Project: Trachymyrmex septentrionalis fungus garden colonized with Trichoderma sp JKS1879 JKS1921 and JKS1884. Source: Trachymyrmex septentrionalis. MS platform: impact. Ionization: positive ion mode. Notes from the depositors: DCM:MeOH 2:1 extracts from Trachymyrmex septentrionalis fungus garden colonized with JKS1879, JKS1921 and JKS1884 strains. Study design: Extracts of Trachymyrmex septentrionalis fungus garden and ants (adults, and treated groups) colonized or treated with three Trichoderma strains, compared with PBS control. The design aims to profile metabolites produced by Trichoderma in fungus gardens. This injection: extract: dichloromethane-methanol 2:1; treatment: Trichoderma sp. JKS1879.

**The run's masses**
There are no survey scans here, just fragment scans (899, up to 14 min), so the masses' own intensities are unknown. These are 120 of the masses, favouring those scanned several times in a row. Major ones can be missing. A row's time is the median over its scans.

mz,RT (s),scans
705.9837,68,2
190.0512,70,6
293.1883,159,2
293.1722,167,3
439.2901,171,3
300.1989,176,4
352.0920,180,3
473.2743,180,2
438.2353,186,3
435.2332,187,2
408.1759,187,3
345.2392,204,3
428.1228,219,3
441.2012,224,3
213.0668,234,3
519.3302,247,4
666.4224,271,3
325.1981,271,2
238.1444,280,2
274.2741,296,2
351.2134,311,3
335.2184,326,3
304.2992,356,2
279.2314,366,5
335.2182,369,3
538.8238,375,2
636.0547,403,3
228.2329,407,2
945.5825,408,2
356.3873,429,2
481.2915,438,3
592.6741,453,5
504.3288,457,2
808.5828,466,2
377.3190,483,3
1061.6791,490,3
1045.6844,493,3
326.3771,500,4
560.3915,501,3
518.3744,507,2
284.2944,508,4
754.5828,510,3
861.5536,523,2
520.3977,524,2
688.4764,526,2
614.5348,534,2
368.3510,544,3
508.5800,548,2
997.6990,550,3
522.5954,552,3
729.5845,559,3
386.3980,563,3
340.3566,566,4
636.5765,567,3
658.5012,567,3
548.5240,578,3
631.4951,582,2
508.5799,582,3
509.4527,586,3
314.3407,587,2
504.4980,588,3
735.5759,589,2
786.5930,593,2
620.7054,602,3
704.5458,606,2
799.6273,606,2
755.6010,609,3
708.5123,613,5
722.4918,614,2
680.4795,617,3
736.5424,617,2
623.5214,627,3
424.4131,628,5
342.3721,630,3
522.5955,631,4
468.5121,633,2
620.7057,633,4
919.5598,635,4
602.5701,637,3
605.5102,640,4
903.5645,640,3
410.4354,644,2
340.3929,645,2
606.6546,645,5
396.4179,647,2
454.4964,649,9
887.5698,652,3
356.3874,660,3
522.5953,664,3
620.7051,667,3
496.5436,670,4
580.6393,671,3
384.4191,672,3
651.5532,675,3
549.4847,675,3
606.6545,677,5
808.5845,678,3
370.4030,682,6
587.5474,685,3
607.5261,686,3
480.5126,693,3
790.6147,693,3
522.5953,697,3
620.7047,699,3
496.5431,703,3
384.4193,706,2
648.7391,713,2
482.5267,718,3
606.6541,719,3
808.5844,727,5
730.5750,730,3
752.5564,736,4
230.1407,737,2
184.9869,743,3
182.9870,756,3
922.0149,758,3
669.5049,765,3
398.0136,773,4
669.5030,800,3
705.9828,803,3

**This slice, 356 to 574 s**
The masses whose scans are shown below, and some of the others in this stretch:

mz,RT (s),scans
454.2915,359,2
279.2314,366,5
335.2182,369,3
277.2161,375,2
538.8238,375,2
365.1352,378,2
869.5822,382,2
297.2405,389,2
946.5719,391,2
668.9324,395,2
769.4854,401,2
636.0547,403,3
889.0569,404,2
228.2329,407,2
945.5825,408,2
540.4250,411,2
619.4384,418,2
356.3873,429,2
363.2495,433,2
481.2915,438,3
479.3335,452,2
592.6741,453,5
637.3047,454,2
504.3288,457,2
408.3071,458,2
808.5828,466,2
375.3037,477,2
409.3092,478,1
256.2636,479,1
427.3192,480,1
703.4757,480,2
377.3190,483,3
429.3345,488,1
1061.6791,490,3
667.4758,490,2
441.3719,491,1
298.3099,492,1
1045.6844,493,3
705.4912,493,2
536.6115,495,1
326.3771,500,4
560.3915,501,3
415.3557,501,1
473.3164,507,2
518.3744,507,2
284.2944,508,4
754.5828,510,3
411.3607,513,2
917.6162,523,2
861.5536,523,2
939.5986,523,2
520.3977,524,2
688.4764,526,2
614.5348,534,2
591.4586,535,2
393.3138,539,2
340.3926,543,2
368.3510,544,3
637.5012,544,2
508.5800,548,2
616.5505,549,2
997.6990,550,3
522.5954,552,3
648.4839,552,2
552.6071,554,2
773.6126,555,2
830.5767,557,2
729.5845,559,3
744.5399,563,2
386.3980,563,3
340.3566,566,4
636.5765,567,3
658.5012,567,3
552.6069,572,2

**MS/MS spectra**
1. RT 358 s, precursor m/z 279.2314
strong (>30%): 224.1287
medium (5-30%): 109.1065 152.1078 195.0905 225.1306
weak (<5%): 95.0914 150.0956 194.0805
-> Ion formula probably C18H31O2+. Much of the strong signal is not assigned to this ion.

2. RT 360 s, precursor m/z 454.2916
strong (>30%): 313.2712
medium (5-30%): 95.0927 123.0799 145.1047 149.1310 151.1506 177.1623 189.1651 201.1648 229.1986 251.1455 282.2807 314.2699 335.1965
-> Ion formula probably C21H45NO7P+.

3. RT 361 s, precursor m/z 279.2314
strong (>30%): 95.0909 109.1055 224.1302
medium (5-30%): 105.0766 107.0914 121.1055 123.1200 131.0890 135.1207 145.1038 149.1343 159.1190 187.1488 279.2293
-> Composition C18H31O2+; not identified further. A better scan would help confirm this. Much of the strong signal is not assigned to this ion.

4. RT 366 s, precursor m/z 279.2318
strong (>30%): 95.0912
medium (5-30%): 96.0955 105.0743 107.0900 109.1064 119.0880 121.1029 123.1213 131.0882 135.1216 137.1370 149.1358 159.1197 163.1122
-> Composition C18H31O2+; not identified further. A better scan would help confirm this. Much of the strong signal is not assigned to this ion.

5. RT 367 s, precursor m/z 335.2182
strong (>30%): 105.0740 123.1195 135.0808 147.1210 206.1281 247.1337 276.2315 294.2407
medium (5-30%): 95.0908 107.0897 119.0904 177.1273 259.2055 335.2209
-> Ion formula probably C18H32NaO4+. A better scan would help confirm this. Much of the strong signal is not assigned to this ion.

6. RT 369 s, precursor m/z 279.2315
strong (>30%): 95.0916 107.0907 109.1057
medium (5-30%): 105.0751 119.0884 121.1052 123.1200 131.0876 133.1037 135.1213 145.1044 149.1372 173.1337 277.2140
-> Composition C18H31O2+; not identified further. A better scan would help confirm this. Much of the strong signal is not assigned to this ion.

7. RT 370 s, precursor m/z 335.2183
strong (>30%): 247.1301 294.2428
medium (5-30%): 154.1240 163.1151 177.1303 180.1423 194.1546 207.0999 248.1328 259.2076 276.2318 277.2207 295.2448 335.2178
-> Composition C18H32NaO4+; not identified further. Much of the strong signal is not assigned to this ion.

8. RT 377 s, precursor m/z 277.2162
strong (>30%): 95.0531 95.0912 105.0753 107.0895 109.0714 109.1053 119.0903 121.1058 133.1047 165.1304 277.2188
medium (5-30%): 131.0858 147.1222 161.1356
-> Composition C18H29O2+; not identified further. Much of the strong signal is not assigned to this ion.

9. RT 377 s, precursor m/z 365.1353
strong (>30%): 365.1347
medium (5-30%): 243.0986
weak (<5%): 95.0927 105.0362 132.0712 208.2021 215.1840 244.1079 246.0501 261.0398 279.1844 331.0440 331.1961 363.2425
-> Ion formula probably C20H22NaO5+.

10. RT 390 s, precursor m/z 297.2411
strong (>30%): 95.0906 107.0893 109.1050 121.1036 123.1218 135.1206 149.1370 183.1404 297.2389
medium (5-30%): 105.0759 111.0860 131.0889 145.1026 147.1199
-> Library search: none. No formula scored well.

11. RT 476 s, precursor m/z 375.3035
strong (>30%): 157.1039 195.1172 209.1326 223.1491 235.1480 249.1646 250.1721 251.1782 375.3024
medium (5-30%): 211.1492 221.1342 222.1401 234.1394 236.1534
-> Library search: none. Ranked ion formulas (unconfirmed): C28H39+, score 0.76; C20H43N2O2S+, score 0.10. Assuming C28H39+: fragment formulas: 249.1646 C19H21+, 235.1480 C18H19+, 223.1491 C17H19+, 221.1342 C17H17+, 211.1492 C16H19+, 209.1326 C16H17+, 195.1172 C15H15+.

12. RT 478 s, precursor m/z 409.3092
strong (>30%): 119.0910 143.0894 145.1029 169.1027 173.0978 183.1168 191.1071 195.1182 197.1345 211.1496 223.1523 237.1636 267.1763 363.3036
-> Ion formula probably C28H41O2+. A better scan would help confirm this. Confidence 0.81.
Peak assignments:
145.1029 C11H13+
169.1027 C13H13+
173.0978 C12H13O+
183.1168 C14H15+
191.1071 C12H15O2+
195.1182 C15H15+
197.1345 C15H17+
211.1496 C16H19+
237.1636 C18H21+
267.1763 C19H23O+

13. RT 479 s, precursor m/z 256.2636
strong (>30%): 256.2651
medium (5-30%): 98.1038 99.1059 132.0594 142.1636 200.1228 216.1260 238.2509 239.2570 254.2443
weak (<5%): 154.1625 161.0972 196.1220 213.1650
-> Ion formula probably C16H34NO+. A better scan would help confirm this.

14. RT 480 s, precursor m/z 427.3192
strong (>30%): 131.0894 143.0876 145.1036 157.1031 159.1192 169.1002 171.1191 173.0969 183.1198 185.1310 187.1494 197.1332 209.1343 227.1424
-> Composition C28H43O3+; not identified further.

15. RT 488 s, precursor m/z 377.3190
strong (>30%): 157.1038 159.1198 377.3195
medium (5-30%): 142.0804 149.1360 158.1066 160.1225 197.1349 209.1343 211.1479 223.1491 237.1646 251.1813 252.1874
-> Ion formula probably C28H41+. This ion alone may not settle the call. Much of the strong signal is not assigned to this ion.

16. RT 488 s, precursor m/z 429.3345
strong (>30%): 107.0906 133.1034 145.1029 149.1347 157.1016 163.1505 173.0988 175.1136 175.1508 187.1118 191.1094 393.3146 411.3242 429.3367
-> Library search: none. No formula scored well. Neutral losses: 2 H2O to 393.3146. Low-mass fragments fit 157.1016 C12H13+, 145.1029 C11H13+.

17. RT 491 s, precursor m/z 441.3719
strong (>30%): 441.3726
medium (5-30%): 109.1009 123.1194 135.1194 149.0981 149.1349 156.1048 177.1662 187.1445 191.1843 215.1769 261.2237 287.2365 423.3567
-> Ion C30H49O2+, likely [M+H]+ of C30H48O2; structure open.

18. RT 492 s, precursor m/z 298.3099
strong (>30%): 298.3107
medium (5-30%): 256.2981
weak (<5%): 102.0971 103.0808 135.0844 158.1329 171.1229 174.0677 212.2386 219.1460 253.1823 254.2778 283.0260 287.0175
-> Ion formula probably C19H40NO+.

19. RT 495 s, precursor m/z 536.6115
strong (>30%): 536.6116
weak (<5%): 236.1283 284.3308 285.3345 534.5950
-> Composition C37H78N+; not identified further. A better scan would help confirm this. Confidence 0.97.
Structure candidates for C37H77N [M+H]+, most likely first:
N-methyl-N-octadecyloctadecan-1-amine, CCCCCCCCCCCCCCCCCCN(C)CCCCCCCCCCCCCCCCCC: 39%
none of these: 61%
Peak assignments:
284.3308 C19H42N+
536.6116 precursor

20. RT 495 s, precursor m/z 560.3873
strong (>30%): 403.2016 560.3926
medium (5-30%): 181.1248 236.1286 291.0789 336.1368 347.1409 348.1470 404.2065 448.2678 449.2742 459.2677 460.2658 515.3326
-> Ion formula probably C31H55NNaO6+. A better scan would help confirm this.

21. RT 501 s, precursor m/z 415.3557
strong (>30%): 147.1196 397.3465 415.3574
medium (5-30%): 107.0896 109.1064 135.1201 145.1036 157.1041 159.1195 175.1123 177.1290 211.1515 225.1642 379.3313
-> Composition C28H47O2+; not identified further. A better scan would help confirm this. Much of the strong signal is not assigned to this ion.

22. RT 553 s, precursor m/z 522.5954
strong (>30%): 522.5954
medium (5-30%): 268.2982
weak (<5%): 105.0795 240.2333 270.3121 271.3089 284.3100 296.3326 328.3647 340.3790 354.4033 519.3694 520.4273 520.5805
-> Ion formula probably C36H76N+.

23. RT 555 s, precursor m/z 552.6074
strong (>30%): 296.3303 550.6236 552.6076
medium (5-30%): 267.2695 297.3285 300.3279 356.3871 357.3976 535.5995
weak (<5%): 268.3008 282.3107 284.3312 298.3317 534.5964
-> Ion formula probably C37H78NO+.

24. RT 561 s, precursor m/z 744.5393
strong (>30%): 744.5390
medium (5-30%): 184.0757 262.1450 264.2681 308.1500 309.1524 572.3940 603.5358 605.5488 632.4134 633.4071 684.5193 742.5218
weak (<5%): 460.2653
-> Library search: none. No formula scored well. Neutral losses: C2H4O2 to 684.5193.

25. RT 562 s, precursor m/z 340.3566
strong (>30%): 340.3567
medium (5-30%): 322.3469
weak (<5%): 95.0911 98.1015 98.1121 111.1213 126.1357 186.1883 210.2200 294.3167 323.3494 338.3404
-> Ion C22H46NO+, likely [M+H]+ of C22H45NO; structure open. Confidence 0.90.
Structure candidates for C22H45NO [M+H]+, most likely first:
2-[[(Z)-icos-11-enyl]amino]ethanol, CCCCCCCCC=CCCCCCCCCCCNCCO: 28%
3-(nonadec-1-enylamino)propan-1-ol, CCCCCCCCCCCCCCCCCC=CNCCCO: 6%
CCCCCCCCCCCCCCCCC1CCC(O)C(C)N1 (in silico): 3%
none of these: 63%
Peak assignments:
294.3167 C20H40N+ (loss of C2H6O)
322.3469 C22H44N+ (loss of H2O)
340.3567 precursor

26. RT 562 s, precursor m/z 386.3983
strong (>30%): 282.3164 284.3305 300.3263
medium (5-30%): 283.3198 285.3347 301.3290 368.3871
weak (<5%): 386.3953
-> Ion C24H52NO2+, likely [M+H]+ of C24H51NO2; structure open. Confidence 0.72.
Peak assignments:
282.3164 C19H40N+
284.3305 C19H42N+
300.3263 C19H42NO+ (loss of C5H10O)

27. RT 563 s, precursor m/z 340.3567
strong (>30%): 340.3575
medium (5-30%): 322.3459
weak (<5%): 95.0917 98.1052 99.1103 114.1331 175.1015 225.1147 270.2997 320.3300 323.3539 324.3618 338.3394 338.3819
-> Composition C22H46NO+; not identified further.

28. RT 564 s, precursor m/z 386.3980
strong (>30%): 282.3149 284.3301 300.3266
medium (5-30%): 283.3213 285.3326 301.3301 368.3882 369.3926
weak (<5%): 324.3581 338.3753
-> Ion formula probably C24H52NO2+. This ion alone may not settle the call. Confidence 0.64.
Peak assignments:
282.3149 C19H40N+
300.3266 C19H42NO+ (loss of C5H10O)
368.3882 C24H50NO+ (loss of H2O)

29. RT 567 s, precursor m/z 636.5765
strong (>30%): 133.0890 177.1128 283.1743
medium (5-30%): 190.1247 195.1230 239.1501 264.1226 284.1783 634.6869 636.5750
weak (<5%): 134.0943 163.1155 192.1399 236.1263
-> Ion formula probably C36H78NO7+.

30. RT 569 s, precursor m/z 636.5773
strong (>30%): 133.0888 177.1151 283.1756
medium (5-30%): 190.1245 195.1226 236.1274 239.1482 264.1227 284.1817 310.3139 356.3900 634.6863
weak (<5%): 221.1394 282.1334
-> Ion formula probably C36H78NO7+. Confidence 0.58.
Peak assignments:
190.1245 C12H16NO+
195.1226 C8H19O5+
283.1756 C12H27O7+
310.3139 C20H40NO+
356.3900 C23H50NO+

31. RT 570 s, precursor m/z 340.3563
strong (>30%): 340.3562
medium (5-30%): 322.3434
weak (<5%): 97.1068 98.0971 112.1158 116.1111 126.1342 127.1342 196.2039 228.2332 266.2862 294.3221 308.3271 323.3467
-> Composition C22H46NO+; not identified further. A better scan would help confirm this.

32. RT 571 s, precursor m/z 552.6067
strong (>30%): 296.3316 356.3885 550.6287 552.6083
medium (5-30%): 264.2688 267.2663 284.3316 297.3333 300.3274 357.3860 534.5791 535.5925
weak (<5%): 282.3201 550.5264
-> Ion formula probably C37H78NO+. Confidence 0.72.
Peak assignments:
284.3316 C19H42N+
296.3316 C20H42N+
300.3274 C19H42NO+
356.3885 C23H50NO+
552.6083 precursor

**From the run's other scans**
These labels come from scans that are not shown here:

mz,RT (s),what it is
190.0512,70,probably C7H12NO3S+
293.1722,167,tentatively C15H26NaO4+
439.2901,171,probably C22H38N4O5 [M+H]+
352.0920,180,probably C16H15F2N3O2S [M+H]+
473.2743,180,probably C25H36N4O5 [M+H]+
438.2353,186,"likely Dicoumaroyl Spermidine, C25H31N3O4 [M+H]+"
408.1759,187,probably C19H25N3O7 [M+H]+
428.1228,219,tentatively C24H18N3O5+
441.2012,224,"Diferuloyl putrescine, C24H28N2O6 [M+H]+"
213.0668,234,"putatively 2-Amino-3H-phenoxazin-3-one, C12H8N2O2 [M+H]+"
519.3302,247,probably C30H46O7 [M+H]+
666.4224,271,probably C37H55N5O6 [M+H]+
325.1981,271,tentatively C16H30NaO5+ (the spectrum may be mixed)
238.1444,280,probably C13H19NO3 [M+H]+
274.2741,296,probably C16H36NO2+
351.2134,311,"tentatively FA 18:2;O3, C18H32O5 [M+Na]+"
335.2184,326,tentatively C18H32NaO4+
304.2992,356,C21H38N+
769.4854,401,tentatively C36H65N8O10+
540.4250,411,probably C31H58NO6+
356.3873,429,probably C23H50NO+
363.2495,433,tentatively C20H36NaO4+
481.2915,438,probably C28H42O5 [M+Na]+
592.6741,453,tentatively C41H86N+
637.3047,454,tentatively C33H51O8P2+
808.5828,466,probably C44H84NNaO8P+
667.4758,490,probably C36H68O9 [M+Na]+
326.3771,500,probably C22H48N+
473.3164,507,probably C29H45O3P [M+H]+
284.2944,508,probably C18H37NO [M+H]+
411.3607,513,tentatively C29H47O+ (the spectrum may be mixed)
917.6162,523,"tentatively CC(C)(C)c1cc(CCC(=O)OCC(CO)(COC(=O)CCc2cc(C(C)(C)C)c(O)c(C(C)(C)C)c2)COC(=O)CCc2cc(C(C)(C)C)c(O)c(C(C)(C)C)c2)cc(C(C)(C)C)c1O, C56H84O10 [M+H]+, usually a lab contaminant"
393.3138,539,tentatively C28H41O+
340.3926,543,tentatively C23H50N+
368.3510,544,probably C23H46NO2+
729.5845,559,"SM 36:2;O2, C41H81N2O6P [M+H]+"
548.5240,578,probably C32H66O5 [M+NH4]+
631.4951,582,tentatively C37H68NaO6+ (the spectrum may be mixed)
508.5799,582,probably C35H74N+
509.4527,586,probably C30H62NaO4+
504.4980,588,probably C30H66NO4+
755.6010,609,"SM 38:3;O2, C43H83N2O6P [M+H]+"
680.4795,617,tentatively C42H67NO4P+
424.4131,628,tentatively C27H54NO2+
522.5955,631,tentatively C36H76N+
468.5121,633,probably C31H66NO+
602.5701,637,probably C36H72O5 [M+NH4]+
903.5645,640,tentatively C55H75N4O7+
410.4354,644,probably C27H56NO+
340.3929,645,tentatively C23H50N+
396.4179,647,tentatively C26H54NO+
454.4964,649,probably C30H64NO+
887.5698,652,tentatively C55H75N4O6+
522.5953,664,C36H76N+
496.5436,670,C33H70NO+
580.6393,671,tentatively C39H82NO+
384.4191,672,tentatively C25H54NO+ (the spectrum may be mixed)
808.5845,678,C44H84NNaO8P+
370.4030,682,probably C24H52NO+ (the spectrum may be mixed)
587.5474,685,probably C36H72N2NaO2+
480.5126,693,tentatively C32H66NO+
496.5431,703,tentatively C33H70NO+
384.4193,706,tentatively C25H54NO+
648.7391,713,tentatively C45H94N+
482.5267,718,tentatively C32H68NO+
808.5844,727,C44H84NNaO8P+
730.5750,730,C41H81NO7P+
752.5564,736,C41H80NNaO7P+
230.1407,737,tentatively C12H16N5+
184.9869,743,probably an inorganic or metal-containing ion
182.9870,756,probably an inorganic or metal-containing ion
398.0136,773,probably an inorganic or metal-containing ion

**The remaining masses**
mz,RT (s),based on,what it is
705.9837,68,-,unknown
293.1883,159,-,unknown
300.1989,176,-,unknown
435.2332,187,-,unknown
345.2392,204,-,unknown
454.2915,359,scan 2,tentatively C21H45NO7P+
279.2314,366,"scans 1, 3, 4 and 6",tentatively C18H31O2+ (the spectrum may be mixed)
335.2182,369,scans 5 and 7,tentatively C18H32NaO4+ (the spectrum may be mixed)
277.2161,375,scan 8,probably C18H29O2+ (the spectrum may be mixed)
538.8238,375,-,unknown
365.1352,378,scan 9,tentatively C20H22NaO5+
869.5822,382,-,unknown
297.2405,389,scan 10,unknown
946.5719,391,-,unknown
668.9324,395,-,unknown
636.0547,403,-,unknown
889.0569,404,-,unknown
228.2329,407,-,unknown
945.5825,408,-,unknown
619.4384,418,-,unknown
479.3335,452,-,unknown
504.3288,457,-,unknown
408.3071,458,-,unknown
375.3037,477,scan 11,unknown
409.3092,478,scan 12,tentatively C28H41O2+
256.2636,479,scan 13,tentatively C16H34NO+
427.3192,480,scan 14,probably C28H43O3+
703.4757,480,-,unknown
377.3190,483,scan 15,tentatively C28H41+ (the spectrum may be mixed)
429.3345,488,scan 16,unknown
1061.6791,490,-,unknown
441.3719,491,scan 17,probably C30H48O2 [M+H]+
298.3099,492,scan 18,tentatively C19H40NO+
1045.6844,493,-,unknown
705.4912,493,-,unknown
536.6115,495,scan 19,probably C37H78N+
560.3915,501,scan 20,tentatively C31H55NNaO6+
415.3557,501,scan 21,probably C28H47O2+ (the spectrum may be mixed)
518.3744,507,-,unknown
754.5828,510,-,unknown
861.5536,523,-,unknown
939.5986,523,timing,"probably [M+Na]+ of the molecule that gives 917.6162 (C56H84O10), usually a lab contaminant"
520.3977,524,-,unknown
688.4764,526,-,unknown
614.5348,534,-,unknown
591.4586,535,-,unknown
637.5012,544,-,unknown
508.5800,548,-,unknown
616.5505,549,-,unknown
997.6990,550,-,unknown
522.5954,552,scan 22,tentatively C36H76N+
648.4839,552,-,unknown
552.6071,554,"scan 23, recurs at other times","tentatively C37H78NO+ (perhaps background, or a peak's tail)"
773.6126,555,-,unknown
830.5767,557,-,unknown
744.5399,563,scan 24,unknown
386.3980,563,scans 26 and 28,probably C24H51NO2 [M+H]+
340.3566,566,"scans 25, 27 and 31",probably C22H45NO [M+H]+
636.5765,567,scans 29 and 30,tentatively C36H78NO7+
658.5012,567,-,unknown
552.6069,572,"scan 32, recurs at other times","tentatively C37H78NO+ (perhaps background, or a peak's tail)"
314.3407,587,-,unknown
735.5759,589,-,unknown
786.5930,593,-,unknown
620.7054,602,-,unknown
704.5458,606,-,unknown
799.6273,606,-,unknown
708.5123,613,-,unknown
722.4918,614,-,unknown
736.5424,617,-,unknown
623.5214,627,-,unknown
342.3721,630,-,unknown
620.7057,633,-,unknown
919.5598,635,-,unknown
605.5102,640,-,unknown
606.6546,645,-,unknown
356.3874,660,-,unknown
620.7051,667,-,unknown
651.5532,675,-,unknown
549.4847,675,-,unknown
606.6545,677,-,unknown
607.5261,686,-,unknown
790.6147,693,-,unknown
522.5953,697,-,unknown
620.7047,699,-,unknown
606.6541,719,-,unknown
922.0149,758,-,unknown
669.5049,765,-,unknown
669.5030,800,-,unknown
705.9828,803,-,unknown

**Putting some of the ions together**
- At 523 s, 2 masses probably come from one molecule, tentatively CC(C)(C)c1cc(CCC(=O)OCC(CO)(COC(=O)CCc2cc(C(C)(C)C)c(O)c(C(C)(C)C)c2)COC(=O)CCc2cc(C(C)(C)C)c(O)c(C(C)(C)C)c2)cc(C(C)(C)C)c1O (C56H84O10), usually a lab contaminant: 917.6162 [M+H]+ and 939.5986 [M+Na]+.